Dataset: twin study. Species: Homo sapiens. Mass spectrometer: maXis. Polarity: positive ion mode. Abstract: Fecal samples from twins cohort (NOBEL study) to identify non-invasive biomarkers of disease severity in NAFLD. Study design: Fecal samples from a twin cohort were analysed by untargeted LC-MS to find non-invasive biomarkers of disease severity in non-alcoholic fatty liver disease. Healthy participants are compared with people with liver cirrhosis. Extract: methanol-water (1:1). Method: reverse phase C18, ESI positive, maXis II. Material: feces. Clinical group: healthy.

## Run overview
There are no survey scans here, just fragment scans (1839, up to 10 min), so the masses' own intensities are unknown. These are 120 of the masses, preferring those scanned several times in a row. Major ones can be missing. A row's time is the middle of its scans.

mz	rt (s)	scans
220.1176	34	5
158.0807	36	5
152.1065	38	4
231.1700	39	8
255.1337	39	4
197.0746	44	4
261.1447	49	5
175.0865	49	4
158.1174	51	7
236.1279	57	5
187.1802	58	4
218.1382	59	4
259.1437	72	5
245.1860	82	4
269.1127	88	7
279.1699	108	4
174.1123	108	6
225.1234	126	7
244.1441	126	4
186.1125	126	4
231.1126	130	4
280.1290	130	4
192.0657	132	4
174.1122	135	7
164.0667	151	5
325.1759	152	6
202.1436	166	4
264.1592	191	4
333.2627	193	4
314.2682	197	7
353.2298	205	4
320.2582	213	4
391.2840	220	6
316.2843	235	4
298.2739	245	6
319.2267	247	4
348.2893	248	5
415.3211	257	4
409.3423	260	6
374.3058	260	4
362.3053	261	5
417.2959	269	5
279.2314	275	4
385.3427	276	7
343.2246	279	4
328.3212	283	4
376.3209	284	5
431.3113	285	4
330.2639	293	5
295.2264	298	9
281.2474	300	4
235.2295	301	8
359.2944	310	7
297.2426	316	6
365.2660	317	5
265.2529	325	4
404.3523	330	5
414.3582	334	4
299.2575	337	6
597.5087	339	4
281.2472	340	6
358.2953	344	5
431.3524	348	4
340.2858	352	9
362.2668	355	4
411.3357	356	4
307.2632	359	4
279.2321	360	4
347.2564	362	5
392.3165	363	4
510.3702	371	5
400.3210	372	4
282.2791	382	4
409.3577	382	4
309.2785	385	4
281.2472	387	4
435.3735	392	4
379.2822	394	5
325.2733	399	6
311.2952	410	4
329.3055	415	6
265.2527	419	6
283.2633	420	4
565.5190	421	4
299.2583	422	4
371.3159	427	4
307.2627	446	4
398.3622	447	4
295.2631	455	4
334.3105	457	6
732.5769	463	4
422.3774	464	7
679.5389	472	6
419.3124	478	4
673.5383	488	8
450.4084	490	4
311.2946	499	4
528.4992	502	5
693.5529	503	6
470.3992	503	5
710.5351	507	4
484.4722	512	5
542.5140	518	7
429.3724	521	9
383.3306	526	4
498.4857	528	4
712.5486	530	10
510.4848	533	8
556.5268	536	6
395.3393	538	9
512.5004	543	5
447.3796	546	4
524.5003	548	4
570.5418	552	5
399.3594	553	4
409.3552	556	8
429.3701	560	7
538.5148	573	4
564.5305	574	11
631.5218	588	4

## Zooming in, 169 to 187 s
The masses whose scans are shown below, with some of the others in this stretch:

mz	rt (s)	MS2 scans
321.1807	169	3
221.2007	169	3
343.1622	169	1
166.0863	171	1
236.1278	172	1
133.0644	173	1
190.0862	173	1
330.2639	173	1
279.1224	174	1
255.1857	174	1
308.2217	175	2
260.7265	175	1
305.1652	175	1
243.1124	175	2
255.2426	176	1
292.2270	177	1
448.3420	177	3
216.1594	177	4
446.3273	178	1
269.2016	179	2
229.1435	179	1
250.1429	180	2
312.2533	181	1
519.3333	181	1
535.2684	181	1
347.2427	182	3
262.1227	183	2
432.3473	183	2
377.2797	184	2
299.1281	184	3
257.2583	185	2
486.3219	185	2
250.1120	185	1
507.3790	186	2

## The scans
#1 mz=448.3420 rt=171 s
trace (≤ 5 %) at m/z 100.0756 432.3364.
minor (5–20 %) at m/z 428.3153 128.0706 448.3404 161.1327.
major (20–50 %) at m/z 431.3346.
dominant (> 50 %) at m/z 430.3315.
The ion is C27H46NO4+.
Fragment ions:
  m/z 128.0706 C6H10NO2+
  m/z 161.1327 C12H17+
  m/z 430.3315 C27H44NO3+ loss of H2O
  m/z 448.3404 C27H46NO4+ (precursor)

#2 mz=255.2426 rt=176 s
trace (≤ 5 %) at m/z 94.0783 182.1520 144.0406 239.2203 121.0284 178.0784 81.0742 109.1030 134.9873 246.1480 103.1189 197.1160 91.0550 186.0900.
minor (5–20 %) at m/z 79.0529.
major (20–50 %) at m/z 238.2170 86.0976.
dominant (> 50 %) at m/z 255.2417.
Tentatively the lipid FA 11:1 amide of putrescine (C15H30N2O, [M+H]+).

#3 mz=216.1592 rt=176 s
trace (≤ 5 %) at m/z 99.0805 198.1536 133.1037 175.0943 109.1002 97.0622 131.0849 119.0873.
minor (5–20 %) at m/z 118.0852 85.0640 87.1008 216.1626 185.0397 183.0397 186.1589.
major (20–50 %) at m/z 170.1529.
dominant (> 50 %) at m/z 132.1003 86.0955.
Ion C11H22NO3+, likely [M+H]+ of C11H21NO3; structure open. This scan alone may not settle the call.
Fragment ions:
  m/z 85.0640 C5H9O+
  m/z 86.0955 C5H12N+
  m/z 99.0805 C6H11O+
  m/z 109.1002 C8H13+
  m/z 118.0852 C5H12NO2+ loss of C6H10O
  m/z 170.1529 C10H20NO+ loss of CH2O2

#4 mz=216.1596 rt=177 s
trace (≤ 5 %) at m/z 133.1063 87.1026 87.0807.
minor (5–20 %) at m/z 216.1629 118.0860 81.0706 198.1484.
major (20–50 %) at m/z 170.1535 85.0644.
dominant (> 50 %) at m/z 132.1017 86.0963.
Ion C11H22NO3+, likely [M+H]+ of C11H21NO3; structure open.
Ranked candidates for C11H21NO3 [M+H]+:
  5% 4-methyl-2-(3-methylbutanoylamino)pentanoic acid, CC(C)CC(=O)NC(CC(C)C)C(=O)O (in silico)
  5% 4-methyl-2-(2-methylbutanoylamino)pentanoic acid, CCC(C)C(=O)NC(CC(C)C)C(=O)O
  90% not listed
Fragment ions:
  m/z 81.0706 C6H9+
  m/z 85.0644 C5H9O+
  m/z 86.0963 C5H12N+
  m/z 118.0860 C5H12NO2+ loss of C6H10O
  m/z 132.1017 C6H14NO2+ loss of C5H8O
  m/z 170.1535 C10H20NO+ loss of CH2O2
  m/z 198.1484 C11H20NO2+ loss of H2O

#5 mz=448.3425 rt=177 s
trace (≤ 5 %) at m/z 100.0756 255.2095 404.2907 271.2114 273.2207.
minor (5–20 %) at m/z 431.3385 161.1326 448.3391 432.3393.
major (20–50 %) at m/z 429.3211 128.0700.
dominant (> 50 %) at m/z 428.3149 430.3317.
The ion is C27H46NO4+. Class: Steroids and steroid derivatives.
Fragment ions:
  m/z 100.0756 C5H10NO+
  m/z 128.0700 C6H10NO2+
  m/z 161.1326 C12H17+
  m/z 255.2095 C19H27+
  m/z 430.3317 C27H44NO3+ loss of H2O
  m/z 431.3385 C27H45NO3+•
  m/z 448.3391 C27H46NO4+ (precursor)

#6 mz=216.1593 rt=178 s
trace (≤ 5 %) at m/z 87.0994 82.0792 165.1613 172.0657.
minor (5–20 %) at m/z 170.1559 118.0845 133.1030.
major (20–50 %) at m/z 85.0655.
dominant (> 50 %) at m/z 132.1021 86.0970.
Ion C11H22NO3+, likely [M+H]+ of C11H21NO3; structure open. Class: Carboxylic acids and derivatives. This scan alone may not settle the call.
Fragment ions:
  m/z 85.0655 C5H9O+
  m/z 86.0970 C5H12N+
  m/z 132.1021 C6H14NO2+ loss of C5H8O

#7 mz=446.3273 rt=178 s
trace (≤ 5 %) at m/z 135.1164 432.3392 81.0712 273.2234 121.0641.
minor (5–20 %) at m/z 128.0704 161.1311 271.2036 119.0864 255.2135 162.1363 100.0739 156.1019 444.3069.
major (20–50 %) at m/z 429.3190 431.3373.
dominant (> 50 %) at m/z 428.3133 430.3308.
The ion is C27H44NO4+.
Fragment ions:
  m/z 119.0864 C9H11+
  m/z 121.0641 C8H9O+
  m/z 128.0704 C6H10NO2+
  m/z 135.1164 C10H15+
  m/z 156.1019 C8H14NO2+
  m/z 161.1311 C12H17+
  m/z 271.2036 C19H27O+
  m/z 428.3133 C27H42NO3+ loss of H2O

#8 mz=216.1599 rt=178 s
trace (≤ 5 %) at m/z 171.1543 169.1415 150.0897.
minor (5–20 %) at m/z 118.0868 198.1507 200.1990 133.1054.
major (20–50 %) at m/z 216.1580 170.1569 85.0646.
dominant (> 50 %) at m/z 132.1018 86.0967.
Ion C11H22NO3+, likely [M+H]+ of C11H21NO3; structure open. This scan alone may not settle the call.
Fragment ions:
  m/z 85.0646 C5H9O+
  m/z 86.0967 C5H12N+
  m/z 118.0868 C5H12NO2+ loss of C6H10O
  m/z 132.1018 C6H14NO2+ loss of C5H8O
  m/z 216.1580 C11H22NO3+ (precursor)

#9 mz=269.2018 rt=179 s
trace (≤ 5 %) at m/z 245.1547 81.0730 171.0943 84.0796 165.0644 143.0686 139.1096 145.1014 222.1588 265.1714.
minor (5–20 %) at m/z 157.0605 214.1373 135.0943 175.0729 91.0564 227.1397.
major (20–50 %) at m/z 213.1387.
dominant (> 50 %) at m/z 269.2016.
Best ion formula, uncertain: C18H25N2+. This scan alone may not settle the call.

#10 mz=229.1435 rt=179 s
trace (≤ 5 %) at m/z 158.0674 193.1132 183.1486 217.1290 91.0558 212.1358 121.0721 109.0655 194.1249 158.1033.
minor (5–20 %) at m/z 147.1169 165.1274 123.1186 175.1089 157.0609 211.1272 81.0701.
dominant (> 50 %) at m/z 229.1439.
Best ion formula, uncertain: C12H21O4+.

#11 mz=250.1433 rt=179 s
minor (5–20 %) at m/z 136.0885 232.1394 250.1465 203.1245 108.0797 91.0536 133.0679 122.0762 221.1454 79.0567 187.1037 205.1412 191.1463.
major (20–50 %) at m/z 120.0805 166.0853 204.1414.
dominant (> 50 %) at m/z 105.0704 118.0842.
The ion is C14H20NO3+. This scan alone may not settle the call.
Fragment ions:
  m/z 91.0536 C7H7+
  m/z 105.0704 C8H9+
  m/z 108.0797 C7H10N+
  m/z 120.0805 C8H10N+
  m/z 136.0885 C9H12O+•
  m/z 166.0853 C9H12NO2+ loss of C5H8O

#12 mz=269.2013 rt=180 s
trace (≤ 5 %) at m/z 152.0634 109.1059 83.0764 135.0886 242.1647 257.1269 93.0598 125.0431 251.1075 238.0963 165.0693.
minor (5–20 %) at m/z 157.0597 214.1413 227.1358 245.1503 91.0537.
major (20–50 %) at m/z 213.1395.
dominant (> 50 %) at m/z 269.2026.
Ion C18H25N2+, likely [M+H]+ of C18H24N2; structure open.
Fragment ions:
  m/z 91.0537 C7H7+
  m/z 213.1395 C14H17N2+ loss of C4H8
  m/z 269.2026 C18H25N2+ (precursor)

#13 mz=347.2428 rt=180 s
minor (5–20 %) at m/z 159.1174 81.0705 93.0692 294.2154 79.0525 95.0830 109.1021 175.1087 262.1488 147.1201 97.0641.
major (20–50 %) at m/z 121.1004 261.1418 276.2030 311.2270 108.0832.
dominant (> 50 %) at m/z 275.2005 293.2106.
Ion C18H35O6+, likely [M+H]+ of C18H34O6; structure open.
Ranked candidates for C18H34O6 [M+H]+:
  39% Phloionic acid, O=C(O)CCCCCCCC(O)C(O)CCCCCCCC(=O)O
  5% CCCCCC(O)C(O)C1OC1C(O)CCCCCCCC(=O)O
  56% not listed
Fragment ions:
  m/z 81.0705 C6H9+
  m/z 93.0692 C7H9+
  m/z 97.0641 C6H9O+
  m/z 121.1004 C9H13+
  m/z 159.1174 C12H15+
  m/z 275.2005 C18H27O2+
  m/z 293.2106 C18H29O3+ loss of 3 H2O

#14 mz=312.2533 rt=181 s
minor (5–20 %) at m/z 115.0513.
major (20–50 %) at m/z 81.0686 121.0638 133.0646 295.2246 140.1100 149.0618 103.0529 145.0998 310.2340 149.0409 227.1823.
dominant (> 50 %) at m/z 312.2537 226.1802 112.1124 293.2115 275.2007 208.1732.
Best ion formula, uncertain: C18H34NO3+. Much of the strong signal is not assigned to this ion.

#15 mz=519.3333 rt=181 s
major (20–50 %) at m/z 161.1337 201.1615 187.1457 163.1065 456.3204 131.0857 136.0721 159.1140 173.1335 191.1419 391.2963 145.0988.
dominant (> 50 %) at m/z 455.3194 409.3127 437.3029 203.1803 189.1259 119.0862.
Best ion formula, uncertain: C30H47O7+.

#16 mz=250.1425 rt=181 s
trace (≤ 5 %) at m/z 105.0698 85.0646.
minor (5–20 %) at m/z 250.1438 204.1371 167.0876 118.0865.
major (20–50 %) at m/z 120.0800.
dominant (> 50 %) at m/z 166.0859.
The ion is C14H20NO3+.
Fragment ions:
  m/z 105.0698 C8H9+
  m/z 118.0865 C5H12NO2+
  m/z 120.0800 C8H10N+
  m/z 166.0859 C9H12NO2+ loss of C5H8O
  m/z 204.1371 C13H18NO+ loss of CH2O2
  m/z 250.1438 C14H20NO3+ (precursor)

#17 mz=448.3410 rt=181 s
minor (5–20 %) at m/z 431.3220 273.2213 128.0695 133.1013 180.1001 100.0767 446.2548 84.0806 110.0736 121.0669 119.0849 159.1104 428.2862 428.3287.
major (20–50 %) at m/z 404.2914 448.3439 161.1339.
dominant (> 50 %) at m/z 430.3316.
Best ion formula, uncertain: C27H46NO4+.
Fragment ions:
  m/z 84.0806 C5H10N+
  m/z 119.0849 C9H11+
  m/z 128.0695 C6H10NO2+
  m/z 133.1013 C10H13+
  m/z 273.2213 C19H29O+
  m/z 404.2914 C25H40O4+•
  m/z 430.3316 C27H44NO3+ loss of H2O
  m/z 448.3439 C27H46NO4+ (precursor)

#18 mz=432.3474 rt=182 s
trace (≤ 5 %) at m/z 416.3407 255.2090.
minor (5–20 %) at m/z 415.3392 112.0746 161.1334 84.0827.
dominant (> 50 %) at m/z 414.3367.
The ion is C27H46NO3+. This scan alone may not settle the call.
Fragment ions:
  m/z 112.0746 C6H10NO+
  m/z 414.3367 C27H44NO2+ loss of H2O

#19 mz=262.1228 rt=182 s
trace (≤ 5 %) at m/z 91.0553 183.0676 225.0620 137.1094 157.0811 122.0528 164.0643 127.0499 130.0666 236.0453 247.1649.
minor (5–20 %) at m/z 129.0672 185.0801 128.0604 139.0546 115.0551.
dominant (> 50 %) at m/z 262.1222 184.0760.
Neutral losses: C6H6 to 184.0760. Formula candidates: C18H16NO+ 0.64. The first would be C18H15NO as [M+H]+. If C18H16NO+: fragment formulas: 184.0760 C12H10NO+, 139.0546 C11H7+.

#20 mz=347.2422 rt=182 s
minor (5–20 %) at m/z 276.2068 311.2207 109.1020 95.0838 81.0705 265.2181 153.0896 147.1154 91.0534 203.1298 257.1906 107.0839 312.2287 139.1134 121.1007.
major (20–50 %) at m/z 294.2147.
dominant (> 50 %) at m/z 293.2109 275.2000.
Ion C18H35O6+, likely [M+H]+ of C18H34O6; structure open.
Ranked candidates for C18H34O6 [M+H]+:
  45% Phloionic acid, O=C(O)CCCCCCCC(O)C(O)CCCCCCCC(=O)O
  55% not listed
Fragment ions:
  m/z 81.0705 C6H9+
  m/z 91.0534 C7H7+
  m/z 109.1020 C8H13+
  m/z 121.1007 C9H13+
  m/z 147.1154 C11H15+
  m/z 153.0896 C9H13O2+
  m/z 257.1906 C18H25O+
  m/z 275.2000 C18H27O2+
  m/z 276.2068 C18H28O2+•
  m/z 293.2109 C18H29O3+ loss of 3 H2O
  m/z 311.2207 C18H31O4+ loss of 2 H2O

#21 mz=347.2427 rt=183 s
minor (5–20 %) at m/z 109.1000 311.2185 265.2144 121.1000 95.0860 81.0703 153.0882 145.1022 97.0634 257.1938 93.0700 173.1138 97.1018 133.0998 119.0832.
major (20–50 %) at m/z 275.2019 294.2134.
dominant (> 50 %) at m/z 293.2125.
Ion C18H35O6+, likely [M+H]+ of C18H34O6; structure open.
Ranked candidates for C18H34O6 [M+H]+:
  45% Phloionic acid, O=C(O)CCCCCCCC(O)C(O)CCCCCCCC(=O)O
  5% 13-(2,3-dihydroxycyclopentyl)-6,7-dihydroxytridecanoic acid, O=C(O)CCCCC(O)C(O)CCCCCCC1CCC(O)C1O
  50% not listed
Fragment ions:
  m/z 81.0703 C6H9+
  m/z 93.0700 C7H9+
  m/z 95.0860 C7H11+
  m/z 97.1018 C7H13+
  m/z 109.1000 C8H13+
  m/z 121.1000 C9H13+
  m/z 133.0998 C10H13+
  m/z 265.2144 C17H29O2+
  m/z 293.2125 C18H29O3+ loss of 3 H2O

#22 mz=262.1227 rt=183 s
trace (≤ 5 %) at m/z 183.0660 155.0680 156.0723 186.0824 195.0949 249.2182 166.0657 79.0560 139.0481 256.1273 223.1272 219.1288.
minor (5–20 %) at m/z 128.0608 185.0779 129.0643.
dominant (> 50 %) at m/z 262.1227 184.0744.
Neutral losses: C6H6 to 184.0744. Formula candidates: C18H16NO+ 0.82. The first would be C18H15NO as [M+H]+.

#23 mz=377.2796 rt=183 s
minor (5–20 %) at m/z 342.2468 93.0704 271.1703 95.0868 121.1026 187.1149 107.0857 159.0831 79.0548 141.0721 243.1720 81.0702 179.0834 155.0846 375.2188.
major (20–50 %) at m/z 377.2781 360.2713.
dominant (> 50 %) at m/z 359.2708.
Best ion formula, uncertain: C22H37N2O3+.
Fragment ions:
  m/z 79.0548 C6H7+
  m/z 81.0702 C6H9+
  m/z 93.0704 C7H9+
  m/z 107.0857 C8H11+
  m/z 155.0846 C12H11+
  m/z 359.2708 C22H35N2O2+ loss of H2O
  m/z 377.2781 C22H37N2O3+ (precursor)

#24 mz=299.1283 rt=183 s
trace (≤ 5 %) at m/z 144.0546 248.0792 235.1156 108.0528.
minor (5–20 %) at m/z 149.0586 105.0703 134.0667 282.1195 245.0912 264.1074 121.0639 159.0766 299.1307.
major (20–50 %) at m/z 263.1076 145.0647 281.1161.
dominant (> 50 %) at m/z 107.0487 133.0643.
[M+H]+, C18H18O4, O=C1OCC(Cc2cccc(O)c2)C1Cc1cccc(O)c1, Enterolactone [level 2].
Fragment ions:
  m/z 105.0703 C8H9+
  m/z 107.0487 C7H7O+
  m/z 121.0639 C8H9O+
  m/z 133.0643 C9H9O+
  m/z 145.0647 C10H9O+
  m/z 149.0586 C9H9O2+
  m/z 263.1076 C18H15O2+ loss of 2 H2O
  m/z 281.1161 C18H17O3+ loss of H2O
  m/z 299.1307 C18H19O4+ (precursor)

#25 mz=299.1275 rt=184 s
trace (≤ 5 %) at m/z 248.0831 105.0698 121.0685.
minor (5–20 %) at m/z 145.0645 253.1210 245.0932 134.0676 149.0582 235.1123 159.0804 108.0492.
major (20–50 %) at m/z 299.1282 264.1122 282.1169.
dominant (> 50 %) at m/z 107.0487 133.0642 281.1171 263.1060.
[M+H]+ of Enterolactone (C18H18O4); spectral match. O=C1OCC(Cc2cccc(O)c2)C1Cc1cccc(O)c1.
Fragment ions:
  m/z 107.0487 C7H7O+
  m/z 133.0642 C9H9O+
  m/z 145.0645 C10H9O+
  m/z 159.0804 C11H11O+
  m/z 235.1123 C17H15O+ loss of CH2O2 + H2O
  m/z 253.1210 C17H17O2+ loss of CH2O2
  m/z 263.1060 C18H15O2+ loss of 2 H2O
  m/z 281.1171 C18H17O3+ loss of H2O
  m/z 299.1282 C18H19O4+ (precursor)

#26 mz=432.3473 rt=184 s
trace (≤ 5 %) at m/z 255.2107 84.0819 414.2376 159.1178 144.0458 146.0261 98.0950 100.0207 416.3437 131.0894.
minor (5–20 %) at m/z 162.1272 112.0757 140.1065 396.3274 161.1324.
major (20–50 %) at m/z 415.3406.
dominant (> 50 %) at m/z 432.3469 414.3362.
Tentatively CC1CNC2C(C)C3C(CC4C5CCC6CC(O)CCC6(C)C5CCC43C)OC2(O)C1 or a related isomer (C27H45NO3, [M+H]+).
Ranked candidates for C27H45NO3 [M+H]+:
  35% CC1CNC2C(C)C3C(CC4C5CCC6CC(O)CCC6(C)C5CCC43C)OC2(O)C1
  6% CC1CNC2(CC1O)OC1CC3C4CCC5CC(O)CCC5(C)C4CCC3(C)C1C2C
  3% Peimine, CC1CCC2N(C1)CC1C3CC4C(CC(O)C5CC(O)CCC54C)C3CCC1C2(C)O
  56% not listed
Fragment ions:
  m/z 112.0757 C6H10NO+
  m/z 140.1065 C8H14NO+
  m/z 161.1324 C12H17+
  m/z 162.1272 C11H16N+
  m/z 255.2107 C19H27+
  m/z 396.3274 C27H42NO+ loss of 2 H2O
  m/z 414.3362 C27H44NO2+ loss of H2O
  m/z 432.3469 C27H46NO3+ (precursor)

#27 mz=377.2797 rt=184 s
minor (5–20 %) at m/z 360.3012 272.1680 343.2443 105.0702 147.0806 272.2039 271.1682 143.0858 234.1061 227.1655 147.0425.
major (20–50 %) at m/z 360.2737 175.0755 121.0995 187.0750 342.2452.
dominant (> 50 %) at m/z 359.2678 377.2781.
Best ion formula, uncertain: C22H37N2O3+. This scan alone may not settle the call.

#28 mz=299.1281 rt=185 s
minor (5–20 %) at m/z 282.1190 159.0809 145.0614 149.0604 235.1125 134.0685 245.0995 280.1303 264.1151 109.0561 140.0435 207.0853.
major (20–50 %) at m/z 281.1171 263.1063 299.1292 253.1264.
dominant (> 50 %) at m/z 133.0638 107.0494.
Tentative: Enterolactone (C18H18O4, [M+H]+), O=C1OCC(Cc2cccc(O)c2)C1Cc1cccc(O)c1, or a close isomer.
Fragment ions:
  m/z 107.0494 C7H7O+
  m/z 133.0638 C9H9O+
  m/z 149.0604 C9H9O2+
  m/z 159.0809 C11H11O+
  m/z 235.1125 C17H15O+ loss of CH2O2 + H2O
  m/z 263.1063 C18H15O2+ loss of 2 H2O
  m/z 281.1171 C18H17O3+ loss of H2O
  m/z 299.1292 C18H19O4+ (precursor)

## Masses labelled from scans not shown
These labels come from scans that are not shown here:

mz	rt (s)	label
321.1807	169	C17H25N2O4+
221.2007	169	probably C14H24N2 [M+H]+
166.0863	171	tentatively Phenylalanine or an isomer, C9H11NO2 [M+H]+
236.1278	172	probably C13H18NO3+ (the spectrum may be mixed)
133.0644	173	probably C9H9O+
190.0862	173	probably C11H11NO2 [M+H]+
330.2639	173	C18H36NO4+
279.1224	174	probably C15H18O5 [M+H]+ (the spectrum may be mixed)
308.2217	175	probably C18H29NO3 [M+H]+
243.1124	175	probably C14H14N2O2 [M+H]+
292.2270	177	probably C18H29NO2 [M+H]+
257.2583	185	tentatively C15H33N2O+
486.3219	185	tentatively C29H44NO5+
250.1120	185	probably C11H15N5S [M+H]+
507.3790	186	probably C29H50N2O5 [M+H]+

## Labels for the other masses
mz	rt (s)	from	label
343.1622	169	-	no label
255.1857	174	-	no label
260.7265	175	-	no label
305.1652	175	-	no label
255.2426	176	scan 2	tentatively FA 11:1 amide of putrescine, C15H30N2O [M+H]+
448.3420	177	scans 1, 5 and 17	C27H46NO4+
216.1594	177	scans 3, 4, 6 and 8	probably C11H21NO3 [M+H]+
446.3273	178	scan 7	C27H44NO4+
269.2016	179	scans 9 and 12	probably C18H24N2 [M+H]+
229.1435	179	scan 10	tentatively C12H21O4+
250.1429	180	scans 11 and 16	probably C14H20NO3+
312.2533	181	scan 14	tentatively C18H34NO3+ (the spectrum may be mixed)
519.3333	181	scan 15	tentatively C30H47O7+
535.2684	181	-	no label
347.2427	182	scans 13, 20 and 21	probably C18H34O6 [M+H]+
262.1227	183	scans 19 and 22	no label
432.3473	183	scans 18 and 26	tentatively CC1CNC2C(C)C3C(CC4C5CCC6CC(O)CCC6(C)C5CCC43C)OC2(O)C1 or an isomer, C27H45NO3 [M+H]+
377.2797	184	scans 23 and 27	tentatively C22H37N2O3+
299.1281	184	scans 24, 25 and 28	putatively Enterolactone, C18H18O4 [M+H]+